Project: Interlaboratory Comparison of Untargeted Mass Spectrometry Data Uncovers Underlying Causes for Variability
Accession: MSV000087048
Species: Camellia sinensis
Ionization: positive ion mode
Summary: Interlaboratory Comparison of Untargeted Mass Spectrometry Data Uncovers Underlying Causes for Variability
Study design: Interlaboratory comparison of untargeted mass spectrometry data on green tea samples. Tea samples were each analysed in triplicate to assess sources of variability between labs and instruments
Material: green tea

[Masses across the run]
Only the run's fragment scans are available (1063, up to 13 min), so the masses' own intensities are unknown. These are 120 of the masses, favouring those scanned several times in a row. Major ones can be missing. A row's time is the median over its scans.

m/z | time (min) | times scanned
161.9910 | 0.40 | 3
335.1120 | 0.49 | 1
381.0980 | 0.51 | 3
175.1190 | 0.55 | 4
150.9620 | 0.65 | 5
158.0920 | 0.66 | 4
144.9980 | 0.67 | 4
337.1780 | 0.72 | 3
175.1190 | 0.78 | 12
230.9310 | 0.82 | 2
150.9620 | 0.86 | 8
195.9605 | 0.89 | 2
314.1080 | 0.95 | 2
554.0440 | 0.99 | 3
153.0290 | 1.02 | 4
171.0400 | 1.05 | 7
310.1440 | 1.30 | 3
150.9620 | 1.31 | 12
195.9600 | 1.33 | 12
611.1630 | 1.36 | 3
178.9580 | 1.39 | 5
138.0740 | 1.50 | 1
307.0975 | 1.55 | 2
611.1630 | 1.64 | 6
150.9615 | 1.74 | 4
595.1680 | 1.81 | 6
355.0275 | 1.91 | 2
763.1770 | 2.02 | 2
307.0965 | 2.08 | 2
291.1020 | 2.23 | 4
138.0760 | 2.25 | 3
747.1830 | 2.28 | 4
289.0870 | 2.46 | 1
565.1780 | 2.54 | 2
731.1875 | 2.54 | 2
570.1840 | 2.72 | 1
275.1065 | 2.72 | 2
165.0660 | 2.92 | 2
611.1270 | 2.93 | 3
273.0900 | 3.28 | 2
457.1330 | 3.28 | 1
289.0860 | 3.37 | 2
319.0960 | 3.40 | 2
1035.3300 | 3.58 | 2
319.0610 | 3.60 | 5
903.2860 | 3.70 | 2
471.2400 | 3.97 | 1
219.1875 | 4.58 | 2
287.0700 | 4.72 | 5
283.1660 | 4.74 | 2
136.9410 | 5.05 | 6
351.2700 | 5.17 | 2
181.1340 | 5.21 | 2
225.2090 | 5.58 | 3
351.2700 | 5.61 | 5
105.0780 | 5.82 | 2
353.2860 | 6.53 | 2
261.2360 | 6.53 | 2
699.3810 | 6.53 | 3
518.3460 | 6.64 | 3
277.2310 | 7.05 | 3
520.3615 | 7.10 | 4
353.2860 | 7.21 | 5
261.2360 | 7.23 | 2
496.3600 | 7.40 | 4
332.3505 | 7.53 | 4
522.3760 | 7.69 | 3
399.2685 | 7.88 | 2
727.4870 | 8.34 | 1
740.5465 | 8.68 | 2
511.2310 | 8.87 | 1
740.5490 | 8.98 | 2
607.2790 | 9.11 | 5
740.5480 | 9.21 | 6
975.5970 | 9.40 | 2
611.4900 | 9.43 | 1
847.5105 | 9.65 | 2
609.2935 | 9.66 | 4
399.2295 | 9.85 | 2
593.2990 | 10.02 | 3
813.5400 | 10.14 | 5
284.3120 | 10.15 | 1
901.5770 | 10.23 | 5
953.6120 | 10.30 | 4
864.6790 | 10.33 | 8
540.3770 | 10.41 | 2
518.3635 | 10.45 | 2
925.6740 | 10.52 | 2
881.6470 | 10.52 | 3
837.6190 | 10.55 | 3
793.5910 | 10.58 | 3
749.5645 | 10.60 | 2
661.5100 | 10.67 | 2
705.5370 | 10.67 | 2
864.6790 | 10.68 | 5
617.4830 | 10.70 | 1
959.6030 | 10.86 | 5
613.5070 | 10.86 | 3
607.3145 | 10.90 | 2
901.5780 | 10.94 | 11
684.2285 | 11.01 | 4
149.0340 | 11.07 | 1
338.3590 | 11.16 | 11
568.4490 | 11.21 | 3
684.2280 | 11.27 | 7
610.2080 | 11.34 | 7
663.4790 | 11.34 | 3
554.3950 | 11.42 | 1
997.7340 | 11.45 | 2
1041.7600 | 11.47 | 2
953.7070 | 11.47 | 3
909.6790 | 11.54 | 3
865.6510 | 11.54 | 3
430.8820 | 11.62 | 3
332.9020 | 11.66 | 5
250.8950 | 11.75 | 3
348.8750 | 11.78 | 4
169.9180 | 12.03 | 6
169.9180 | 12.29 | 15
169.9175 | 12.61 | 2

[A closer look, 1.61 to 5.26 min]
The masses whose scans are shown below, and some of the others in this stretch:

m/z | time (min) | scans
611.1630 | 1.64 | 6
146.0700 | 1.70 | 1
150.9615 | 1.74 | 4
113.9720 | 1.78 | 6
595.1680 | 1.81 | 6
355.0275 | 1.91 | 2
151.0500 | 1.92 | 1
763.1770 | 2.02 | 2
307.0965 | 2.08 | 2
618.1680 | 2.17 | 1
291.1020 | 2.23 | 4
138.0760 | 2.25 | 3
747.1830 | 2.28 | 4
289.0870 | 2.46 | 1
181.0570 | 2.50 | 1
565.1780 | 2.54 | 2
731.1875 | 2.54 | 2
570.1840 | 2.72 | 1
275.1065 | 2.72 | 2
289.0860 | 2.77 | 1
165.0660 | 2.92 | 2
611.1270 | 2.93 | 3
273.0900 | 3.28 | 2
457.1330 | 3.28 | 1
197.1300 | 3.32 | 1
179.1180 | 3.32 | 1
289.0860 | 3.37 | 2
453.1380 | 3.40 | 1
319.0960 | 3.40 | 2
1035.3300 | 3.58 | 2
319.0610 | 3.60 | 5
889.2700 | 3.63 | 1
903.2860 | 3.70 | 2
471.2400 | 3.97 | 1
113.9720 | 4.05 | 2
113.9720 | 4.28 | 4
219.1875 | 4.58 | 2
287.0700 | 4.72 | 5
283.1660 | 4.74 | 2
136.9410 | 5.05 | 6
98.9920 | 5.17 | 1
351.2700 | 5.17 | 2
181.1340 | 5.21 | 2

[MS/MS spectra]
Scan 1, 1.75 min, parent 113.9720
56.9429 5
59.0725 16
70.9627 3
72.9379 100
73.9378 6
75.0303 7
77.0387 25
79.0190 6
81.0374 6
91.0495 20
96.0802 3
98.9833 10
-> Reads as inorganic or metal-containing ion. A better scan would help confirm this. Confidence 0.78.

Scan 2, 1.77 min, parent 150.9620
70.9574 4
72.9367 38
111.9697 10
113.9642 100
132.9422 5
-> Reads as inorganic or metal-containing ion. Confidence 0.80.

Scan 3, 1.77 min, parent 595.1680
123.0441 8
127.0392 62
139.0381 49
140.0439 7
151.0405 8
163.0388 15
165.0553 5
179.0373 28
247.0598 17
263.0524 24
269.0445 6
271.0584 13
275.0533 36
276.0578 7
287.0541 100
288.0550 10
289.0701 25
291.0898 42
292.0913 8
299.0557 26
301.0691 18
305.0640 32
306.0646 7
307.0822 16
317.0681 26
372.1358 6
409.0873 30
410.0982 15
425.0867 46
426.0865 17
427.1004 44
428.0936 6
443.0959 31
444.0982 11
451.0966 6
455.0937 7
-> Tentative composition C27H31O15+. Confidence 0.65.
Annotated peaks: m/z 443.0959 C22H19O10+ (loss of C5H12O5); m/z 427.1004 C22H19O9+ (loss of C5H12O6); m/z 317.0681 C16H13O7+; m/z 307.0822 C15H15O7+; m/z 305.0640 C15H13O7+; m/z 301.0691 C16H13O6+; m/z 299.0557 C16H11O6+; m/z 291.0898 C8H19O11+; m/z 289.0701 C15H13O6+; m/z 287.0541 C15H11O6+; m/z 275.0533 C14H11O6+; m/z 271.0584 C15H11O5+; m/z 269.0445 C15H9O5+; m/z 263.0524 C13H11O6+; m/z 247.0598 C13H11O5+; m/z 165.0553 C9H9O3+; m/z 163.0388 C9H7O3+; m/z 151.0405 C8H7O3+; m/z 139.0381 C7H7O3+; m/z 127.0392 C6H7O3+; m/z 123.0441 C7H7O2+

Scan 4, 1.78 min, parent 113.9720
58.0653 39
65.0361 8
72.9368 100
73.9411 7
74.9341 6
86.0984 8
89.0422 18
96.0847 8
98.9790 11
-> Reads as inorganic or metal-containing ion. Confidence 0.80.

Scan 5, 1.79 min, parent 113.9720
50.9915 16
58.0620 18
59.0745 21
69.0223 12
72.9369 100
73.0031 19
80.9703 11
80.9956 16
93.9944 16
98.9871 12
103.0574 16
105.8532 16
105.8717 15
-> Reads as inorganic or metal-containing ion. A better scan would help confirm this. Confidence 0.78.

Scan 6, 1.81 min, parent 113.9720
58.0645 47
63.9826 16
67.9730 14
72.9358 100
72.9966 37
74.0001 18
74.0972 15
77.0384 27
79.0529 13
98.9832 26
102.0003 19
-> Reads as inorganic or metal-containing ion. A better scan would help confirm this. Confidence 0.78.

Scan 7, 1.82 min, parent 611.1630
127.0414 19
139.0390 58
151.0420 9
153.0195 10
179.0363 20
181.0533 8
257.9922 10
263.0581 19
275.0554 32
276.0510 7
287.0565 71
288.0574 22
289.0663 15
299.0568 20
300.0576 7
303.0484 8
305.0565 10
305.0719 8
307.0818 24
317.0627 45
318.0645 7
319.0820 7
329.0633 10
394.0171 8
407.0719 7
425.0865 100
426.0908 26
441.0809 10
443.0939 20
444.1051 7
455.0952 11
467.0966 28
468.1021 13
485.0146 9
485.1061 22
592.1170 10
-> Tentative composition C27H31O16+. Confidence 0.52.
Annotated peaks: m/z 485.1061 C24H21O11+; m/z 467.0966 C24H19O10+; m/z 443.0939 C22H19O10+ (loss of C5H12O6); m/z 329.0633 C17H13O7+; m/z 319.0820 C16H15O7+; m/z 307.0818 C15H15O7+; m/z 305.0719 C8H17O12+; m/z 303.0484 C15H11O7+; m/z 299.0568 C16H11O6+; m/z 287.0565 C15H11O6+; m/z 275.0554 C14H11O6+; m/z 153.0195 C7H5O4+; m/z 139.0390 C7H7O3+

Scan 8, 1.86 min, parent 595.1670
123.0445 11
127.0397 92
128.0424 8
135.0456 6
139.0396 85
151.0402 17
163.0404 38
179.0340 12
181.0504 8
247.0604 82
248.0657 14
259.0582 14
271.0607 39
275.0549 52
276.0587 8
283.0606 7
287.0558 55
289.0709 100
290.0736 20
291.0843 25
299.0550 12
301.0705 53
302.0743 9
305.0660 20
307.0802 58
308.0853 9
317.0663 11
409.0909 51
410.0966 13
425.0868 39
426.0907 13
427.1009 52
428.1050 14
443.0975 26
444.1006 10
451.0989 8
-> Tentative composition C27H31O15+. A better scan would help confirm this. Confidence 0.84.
Annotated peaks: m/z 451.0989 C24H19O9+; m/z 443.0975 C22H19O10+ (loss of C5H12O5); m/z 427.1009 C22H19O9+ (loss of C5H12O6); m/z 317.0663 C16H13O7+; m/z 307.0802 C15H15O7+; m/z 305.0660 C15H13O7+; m/z 301.0705 C16H13O6+; m/z 299.0550 C16H11O6+; m/z 291.0843 C15H15O6+; m/z 289.0709 C15H13O6+; m/z 287.0558 C15H11O6+; m/z 283.0606 C16H11O5+; m/z 275.0549 C14H11O6+; m/z 271.0607 C15H11O5+; m/z 259.0582 C14H11O5+; m/z 247.0604 C13H11O5+; m/z 181.0504 C9H9O4+; m/z 179.0340 C9H7O4+; m/z 163.0404 C9H7O3+; m/z 151.0402 C8H7O3+; m/z 139.0396 C7H7O3+; m/z 135.0456 C8H7O2+; m/z 127.0397 C6H7O3+; m/z 123.0445 C7H7O2+

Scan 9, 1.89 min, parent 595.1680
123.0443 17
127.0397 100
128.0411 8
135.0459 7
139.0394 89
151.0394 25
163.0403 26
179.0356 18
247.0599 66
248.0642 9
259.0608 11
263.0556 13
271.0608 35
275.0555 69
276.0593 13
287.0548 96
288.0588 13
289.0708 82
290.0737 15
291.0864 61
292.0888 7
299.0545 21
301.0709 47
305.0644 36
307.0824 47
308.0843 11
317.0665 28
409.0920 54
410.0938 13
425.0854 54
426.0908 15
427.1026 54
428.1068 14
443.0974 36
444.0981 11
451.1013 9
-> Tentative composition C27H31O15+. Confidence 0.65.
Annotated peaks: m/z 451.1013 C24H19O9+; m/z 443.0974 C22H19O10+ (loss of C5H12O5); m/z 427.1026 C22H19O9+ (loss of C5H12O6); m/z 317.0665 C16H13O7+; m/z 307.0824 C15H15O7+; m/z 305.0644 C15H13O7+; m/z 301.0709 C16H13O6+; m/z 299.0545 C16H11O6+; m/z 291.0864 C15H15O6+; m/z 289.0708 C15H13O6+; m/z 287.0548 C15H11O6+; m/z 275.0555 C14H11O6+; m/z 271.0608 C15H11O5+; m/z 263.0556 C13H11O6+; m/z 259.0608 C14H11O5+; m/z 247.0599 C13H11O5+; m/z 179.0356 C9H7O4+; m/z 163.0403 C9H7O3+; m/z 151.0394 C8H7O3+; m/z 139.0394 C7H7O3+; m/z 127.0397 C6H7O3+; m/z 123.0443 C7H7O2+

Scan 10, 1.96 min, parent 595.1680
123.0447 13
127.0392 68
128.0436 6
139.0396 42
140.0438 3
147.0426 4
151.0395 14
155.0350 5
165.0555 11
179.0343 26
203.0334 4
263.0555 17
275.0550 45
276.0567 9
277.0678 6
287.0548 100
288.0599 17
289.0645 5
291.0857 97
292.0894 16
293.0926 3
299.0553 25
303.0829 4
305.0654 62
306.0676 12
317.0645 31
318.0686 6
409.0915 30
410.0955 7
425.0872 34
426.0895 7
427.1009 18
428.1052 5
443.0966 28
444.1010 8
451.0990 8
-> Tentative composition C27H31O15+. Confidence 0.88.
Annotated peaks: m/z 451.0990 C24H19O9+; m/z 443.0966 C22H19O10+ (loss of C5H12O5); m/z 427.1009 C22H19O9+ (loss of C5H12O6); m/z 317.0645 C16H13O7+; m/z 305.0654 C15H13O7+; m/z 299.0553 C16H11O6+; m/z 291.0857 C15H15O6+; m/z 287.0548 C15H11O6+; m/z 275.0550 C14H11O6+; m/z 263.0555 C13H11O6+; m/z 179.0343 C9H7O4+; m/z 165.0555 C9H9O3+; m/z 155.0350 C7H7O4+; m/z 151.0395 C8H7O3+; m/z 147.0426 C9H7O2+; m/z 139.0396 C7H7O3+; m/z 127.0392 C6H7O3+; m/z 123.0447 C7H7O2+

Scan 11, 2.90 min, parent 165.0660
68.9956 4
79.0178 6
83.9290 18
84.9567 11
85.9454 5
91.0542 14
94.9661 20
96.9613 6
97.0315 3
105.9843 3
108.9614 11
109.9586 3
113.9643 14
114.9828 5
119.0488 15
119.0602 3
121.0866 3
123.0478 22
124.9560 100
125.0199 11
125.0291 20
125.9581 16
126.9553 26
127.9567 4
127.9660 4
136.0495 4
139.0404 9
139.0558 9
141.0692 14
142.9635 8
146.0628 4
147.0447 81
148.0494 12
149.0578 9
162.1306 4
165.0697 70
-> Reads as inorganic or metal-containing ion. A better scan would help confirm this. Confidence 0.78.

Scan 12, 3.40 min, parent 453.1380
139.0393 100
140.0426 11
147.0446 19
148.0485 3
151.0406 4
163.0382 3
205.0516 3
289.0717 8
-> Ion C21H25O11+, likely [M+H]+ of C21H24O11; structure open. Confidence 0.96.
Annotated peaks: m/z 289.0717 C15H13O6+ (loss of C6H12O5); m/z 147.0446 C9H7O2+; m/z 139.0393 C7H7O3+
Ranked candidates for C21H24O11 [M+H]+: CC1OC(OC2Cc3c(O)cc(O)cc3OC2c2cc(O)c(O)c(O)c2)C(O)C(O)C1O: 15%; Catechin 7-O-glucopyranoside, OCC1OC(Oc2cc(O)c3c(c2)OC(c2ccc(O)c(O)c2)C(O)C3)C(O)C(O)C1O: 4%; other: 81%

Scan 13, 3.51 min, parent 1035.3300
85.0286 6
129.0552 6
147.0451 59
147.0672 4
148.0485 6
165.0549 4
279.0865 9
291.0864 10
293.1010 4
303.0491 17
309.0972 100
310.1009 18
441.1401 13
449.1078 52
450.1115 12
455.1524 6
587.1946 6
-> Tentative composition C48H59O25+. Confidence 0.65.
Annotated peaks: m/z 449.1078 C21H21O11+; m/z 441.1401 C20H25O11+; m/z 309.0972 C15H17O7+; m/z 303.0491 C15H11O7+; m/z 291.0864 C15H15O6+; m/z 279.0865 C14H15O6+; m/z 165.0549 C9H9O3+; m/z 147.0451 C9H7O2+; m/z 129.0552 C6H9O3+; m/z 85.0286 C4H5O2+

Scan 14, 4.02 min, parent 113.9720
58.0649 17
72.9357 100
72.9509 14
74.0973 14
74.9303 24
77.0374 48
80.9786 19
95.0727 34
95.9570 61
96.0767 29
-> Reads as inorganic or metal-containing ion. A better scan would help confirm this. Confidence 0.78.

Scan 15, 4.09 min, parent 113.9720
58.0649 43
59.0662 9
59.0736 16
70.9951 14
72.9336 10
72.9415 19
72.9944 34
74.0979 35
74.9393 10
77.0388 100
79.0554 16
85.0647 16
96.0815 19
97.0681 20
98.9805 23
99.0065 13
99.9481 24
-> Reads as inorganic or metal-containing ion. A better scan would help confirm this. Confidence 0.78.

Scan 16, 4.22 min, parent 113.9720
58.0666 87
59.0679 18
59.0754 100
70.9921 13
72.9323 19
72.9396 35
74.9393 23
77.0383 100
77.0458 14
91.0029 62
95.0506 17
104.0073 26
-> Reads as inorganic or metal-containing ion. A better scan would help confirm this. Confidence 0.78.

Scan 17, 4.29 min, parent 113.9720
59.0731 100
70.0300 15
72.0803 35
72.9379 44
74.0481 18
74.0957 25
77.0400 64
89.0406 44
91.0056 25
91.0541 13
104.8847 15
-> Reads as inorganic or metal-containing ion. A better scan would help confirm this. Confidence 0.78.

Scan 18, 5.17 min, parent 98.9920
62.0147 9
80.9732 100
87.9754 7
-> Reads as inorganic or metal-containing ion. Confidence 0.65.

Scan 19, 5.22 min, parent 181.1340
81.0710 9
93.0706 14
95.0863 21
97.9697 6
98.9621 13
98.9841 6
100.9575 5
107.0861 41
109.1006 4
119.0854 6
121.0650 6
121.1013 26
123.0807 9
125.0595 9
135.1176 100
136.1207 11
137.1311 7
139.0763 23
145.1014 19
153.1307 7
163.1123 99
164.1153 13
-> Tentative composition C10H17N2O+. Another ion of the same compound would help confirm this.

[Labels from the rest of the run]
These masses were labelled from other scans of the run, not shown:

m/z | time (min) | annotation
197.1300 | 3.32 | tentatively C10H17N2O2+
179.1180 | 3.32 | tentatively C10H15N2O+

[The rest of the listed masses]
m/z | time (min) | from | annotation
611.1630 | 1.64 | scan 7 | tentatively C27H31O16+
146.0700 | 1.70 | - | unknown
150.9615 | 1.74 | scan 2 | probably an inorganic or metal-containing ion
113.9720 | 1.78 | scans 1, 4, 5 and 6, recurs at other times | probably an inorganic or metal-containing ion (perhaps background, or a peak's tail)
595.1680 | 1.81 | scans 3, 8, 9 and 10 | tentatively C27H31O15+
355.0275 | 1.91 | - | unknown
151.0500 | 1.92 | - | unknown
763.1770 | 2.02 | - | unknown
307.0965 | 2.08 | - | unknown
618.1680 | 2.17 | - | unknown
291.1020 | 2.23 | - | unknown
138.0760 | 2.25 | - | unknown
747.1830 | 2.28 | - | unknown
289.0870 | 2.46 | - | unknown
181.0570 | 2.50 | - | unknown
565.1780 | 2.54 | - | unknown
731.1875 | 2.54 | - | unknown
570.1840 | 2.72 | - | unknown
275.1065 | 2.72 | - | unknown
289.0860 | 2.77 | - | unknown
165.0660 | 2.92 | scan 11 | probably an inorganic or metal-containing ion
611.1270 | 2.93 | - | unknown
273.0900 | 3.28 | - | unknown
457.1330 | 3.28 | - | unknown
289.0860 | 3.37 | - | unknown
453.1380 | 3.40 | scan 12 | probably C21H24O11 [M+H]+
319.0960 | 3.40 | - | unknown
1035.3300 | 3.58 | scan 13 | tentatively C48H59O25+
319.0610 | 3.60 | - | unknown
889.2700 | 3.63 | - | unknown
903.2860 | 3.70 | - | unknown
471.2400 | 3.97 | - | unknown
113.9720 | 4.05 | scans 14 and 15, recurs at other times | probably an inorganic or metal-containing ion (perhaps background, or a peak's tail)
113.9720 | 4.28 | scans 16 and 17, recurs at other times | probably an inorganic or metal-containing ion (perhaps background, or a peak's tail)
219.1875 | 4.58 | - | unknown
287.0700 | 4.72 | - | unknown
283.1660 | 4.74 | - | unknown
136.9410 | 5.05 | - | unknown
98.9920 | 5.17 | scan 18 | probably an inorganic or metal-containing ion
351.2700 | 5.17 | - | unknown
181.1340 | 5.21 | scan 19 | tentatively C10H17N2O+